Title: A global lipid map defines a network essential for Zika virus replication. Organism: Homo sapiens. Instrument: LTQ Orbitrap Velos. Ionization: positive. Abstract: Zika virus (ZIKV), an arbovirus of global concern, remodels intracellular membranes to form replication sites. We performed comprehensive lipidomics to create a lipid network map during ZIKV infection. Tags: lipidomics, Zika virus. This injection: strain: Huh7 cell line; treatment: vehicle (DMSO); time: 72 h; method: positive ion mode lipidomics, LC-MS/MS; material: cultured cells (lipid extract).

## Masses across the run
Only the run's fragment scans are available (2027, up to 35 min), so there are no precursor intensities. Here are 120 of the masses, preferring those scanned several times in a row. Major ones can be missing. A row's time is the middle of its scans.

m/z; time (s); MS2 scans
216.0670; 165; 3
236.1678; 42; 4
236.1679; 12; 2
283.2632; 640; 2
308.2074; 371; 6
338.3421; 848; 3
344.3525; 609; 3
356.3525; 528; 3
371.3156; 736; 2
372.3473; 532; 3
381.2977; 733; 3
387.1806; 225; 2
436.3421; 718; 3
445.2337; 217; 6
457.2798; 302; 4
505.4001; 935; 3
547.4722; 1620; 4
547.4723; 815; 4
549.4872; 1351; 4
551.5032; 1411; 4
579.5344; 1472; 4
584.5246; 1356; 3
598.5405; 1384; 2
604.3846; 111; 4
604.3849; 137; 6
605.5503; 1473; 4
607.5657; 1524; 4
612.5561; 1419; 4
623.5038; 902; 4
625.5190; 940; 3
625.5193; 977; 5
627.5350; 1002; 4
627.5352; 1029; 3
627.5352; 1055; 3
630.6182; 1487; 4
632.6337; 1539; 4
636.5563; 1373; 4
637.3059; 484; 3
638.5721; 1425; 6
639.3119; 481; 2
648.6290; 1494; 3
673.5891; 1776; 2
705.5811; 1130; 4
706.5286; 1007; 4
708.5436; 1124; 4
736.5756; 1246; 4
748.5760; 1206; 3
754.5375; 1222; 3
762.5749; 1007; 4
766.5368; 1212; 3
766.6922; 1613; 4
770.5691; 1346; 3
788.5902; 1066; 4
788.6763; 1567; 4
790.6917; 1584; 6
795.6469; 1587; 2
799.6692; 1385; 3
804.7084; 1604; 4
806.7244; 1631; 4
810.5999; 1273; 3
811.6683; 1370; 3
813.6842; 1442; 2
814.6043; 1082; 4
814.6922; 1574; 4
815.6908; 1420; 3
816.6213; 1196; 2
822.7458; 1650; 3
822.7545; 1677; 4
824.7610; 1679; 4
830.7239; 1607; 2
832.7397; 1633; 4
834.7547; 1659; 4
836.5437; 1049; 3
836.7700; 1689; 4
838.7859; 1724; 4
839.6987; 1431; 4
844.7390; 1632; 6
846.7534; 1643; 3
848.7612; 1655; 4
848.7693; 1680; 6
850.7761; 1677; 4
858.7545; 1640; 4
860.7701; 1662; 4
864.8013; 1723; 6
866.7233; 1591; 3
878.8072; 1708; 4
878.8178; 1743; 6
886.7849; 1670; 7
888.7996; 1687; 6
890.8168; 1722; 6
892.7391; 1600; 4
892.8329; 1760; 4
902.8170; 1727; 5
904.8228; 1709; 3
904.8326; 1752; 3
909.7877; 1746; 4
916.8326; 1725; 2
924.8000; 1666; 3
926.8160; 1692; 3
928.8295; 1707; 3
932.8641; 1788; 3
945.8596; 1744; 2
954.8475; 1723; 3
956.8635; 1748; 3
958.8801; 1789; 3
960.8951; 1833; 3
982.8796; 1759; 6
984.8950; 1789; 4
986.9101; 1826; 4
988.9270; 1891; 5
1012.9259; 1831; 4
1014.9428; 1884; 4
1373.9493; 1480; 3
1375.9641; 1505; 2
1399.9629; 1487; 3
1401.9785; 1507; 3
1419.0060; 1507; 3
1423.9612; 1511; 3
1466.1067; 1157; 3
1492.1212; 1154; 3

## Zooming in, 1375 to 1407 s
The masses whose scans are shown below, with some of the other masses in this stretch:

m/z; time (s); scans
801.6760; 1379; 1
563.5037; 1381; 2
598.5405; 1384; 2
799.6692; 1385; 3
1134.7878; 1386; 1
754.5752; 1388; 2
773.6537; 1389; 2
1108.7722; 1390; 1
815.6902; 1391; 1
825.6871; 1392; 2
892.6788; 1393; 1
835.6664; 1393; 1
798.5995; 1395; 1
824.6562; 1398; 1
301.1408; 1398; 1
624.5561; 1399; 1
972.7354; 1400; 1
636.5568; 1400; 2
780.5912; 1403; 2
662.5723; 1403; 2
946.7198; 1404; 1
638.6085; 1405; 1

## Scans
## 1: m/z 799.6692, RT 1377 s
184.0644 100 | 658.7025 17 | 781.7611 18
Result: Probably SM 41:2;O2, C46H91N2O6P, as [M+H]+. A better scan would help confirm this.

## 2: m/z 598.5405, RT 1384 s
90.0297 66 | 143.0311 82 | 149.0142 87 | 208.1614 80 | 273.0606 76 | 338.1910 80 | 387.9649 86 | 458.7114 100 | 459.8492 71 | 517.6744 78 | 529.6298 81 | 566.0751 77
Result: Tentative composition C36H72NO5+. A better scan would help confirm this.

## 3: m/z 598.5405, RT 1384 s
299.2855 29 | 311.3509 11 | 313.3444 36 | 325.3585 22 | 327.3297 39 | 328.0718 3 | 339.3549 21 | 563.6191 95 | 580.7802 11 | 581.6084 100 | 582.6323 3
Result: Tentative composition C36H72NO5+. A better scan would help confirm this. Some main peaks are unassigned, so the spectrum may be mixed.

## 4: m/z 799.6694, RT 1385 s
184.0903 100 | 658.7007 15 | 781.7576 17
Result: Tentative composition C46H92N2O6P+. A better scan would help confirm this.

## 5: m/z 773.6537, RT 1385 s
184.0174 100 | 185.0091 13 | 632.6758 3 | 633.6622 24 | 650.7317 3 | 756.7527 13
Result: The ion is C44H90N2O6P+. A better scan would help confirm this.

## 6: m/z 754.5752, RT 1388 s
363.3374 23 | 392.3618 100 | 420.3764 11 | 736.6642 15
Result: The ion is C43H81NO7P+. A better scan would help confirm this.

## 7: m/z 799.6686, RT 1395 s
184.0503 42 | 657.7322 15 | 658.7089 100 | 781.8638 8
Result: Tentatively the lipid PE-Cer 44:2;O2 (C46H91N2O6P, [M+H]+). A better scan would help confirm this.

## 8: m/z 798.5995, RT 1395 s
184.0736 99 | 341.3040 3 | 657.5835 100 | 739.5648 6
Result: The ion is C45H85NO8P+. Likely class: Glycerophospholipids.
Peak assignments:
184.0736 C5H15NO4P+
657.5835 C43H77O4+
739.5648 C43H80O7P+ (C2H5NO lost)

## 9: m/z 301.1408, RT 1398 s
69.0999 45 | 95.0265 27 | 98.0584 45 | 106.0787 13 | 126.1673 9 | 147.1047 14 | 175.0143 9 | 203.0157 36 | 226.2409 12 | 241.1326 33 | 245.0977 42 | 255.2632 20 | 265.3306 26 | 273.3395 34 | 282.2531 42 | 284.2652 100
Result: Tentative composition C16H22NaO4+. This ion alone may not settle the call. Some main peaks are unassigned, so the spectrum may be mixed.

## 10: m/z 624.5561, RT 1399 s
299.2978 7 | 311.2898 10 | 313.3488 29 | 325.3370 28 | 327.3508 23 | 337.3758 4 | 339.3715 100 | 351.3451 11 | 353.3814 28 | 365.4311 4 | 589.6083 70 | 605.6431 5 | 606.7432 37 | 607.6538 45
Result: Tentative composition C38H74NO5+. A better scan would help confirm this. Some main peaks are unassigned, so the spectrum may be mixed.

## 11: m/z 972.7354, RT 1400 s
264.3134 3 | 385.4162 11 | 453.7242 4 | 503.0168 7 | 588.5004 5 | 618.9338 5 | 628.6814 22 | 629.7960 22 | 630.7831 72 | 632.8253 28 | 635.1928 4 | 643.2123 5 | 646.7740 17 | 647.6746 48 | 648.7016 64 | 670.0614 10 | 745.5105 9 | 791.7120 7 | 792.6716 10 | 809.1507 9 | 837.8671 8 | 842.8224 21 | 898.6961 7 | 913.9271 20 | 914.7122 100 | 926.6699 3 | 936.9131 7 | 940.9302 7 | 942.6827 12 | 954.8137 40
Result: Tentative composition C54H102NO13+.

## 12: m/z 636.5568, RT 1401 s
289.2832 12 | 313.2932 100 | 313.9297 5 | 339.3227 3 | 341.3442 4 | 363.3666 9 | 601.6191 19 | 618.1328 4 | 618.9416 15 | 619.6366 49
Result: The ion is C39H74NO5+. A better scan would help confirm this. Some main peaks are unassigned, so the spectrum may be mixed.

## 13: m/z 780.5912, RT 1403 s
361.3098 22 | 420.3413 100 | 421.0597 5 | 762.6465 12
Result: The ion is C45H83NO7P+. Likely class: Glycerophospholipids. A better scan would help confirm this.
Peak assignments:
361.3098 C24H41O2+

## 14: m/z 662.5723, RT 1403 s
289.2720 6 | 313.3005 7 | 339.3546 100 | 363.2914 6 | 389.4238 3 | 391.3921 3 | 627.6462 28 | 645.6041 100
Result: The ion is C41H76NO5+. A better scan would help confirm this. Some main peaks are unassigned, so the spectrum may be mixed.

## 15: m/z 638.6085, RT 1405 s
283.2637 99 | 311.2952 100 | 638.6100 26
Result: Tentative composition C40H80NO4+.
Peak assignments:
283.2637 C18H35O2+
311.2952 C20H39O2+
638.6100 C40H80NO4+ precursor

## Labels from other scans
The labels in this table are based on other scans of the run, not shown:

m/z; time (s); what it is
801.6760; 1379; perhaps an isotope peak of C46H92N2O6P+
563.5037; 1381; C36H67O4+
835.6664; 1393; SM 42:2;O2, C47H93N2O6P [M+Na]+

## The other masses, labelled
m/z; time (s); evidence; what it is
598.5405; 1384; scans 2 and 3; tentatively C36H72NO5+
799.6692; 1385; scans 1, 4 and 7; likely SM 41:2;O2, C46H91N2O6P [M+H]+
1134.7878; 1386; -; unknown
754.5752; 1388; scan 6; probably C43H81NO7P+
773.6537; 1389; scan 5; probably C44H90N2O6P+
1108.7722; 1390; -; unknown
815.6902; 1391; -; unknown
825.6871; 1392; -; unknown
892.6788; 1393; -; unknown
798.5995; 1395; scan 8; C45H85NO8P+
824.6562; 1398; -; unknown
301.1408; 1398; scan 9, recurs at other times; tentatively C16H22NaO4+ (the spectrum may be mixed) (perhaps background, or a peak's tail)
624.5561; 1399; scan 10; tentatively C38H74NO5+ (the spectrum may be mixed)
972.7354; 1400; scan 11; tentatively C54H102NO13+
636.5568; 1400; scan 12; probably C39H74NO5+ (the spectrum may be mixed)
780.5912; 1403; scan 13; probably C45H83NO7P+
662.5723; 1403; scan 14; probably C41H76NO5+ (the spectrum may be mixed)
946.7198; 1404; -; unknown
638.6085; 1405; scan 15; tentatively C40H80NO4+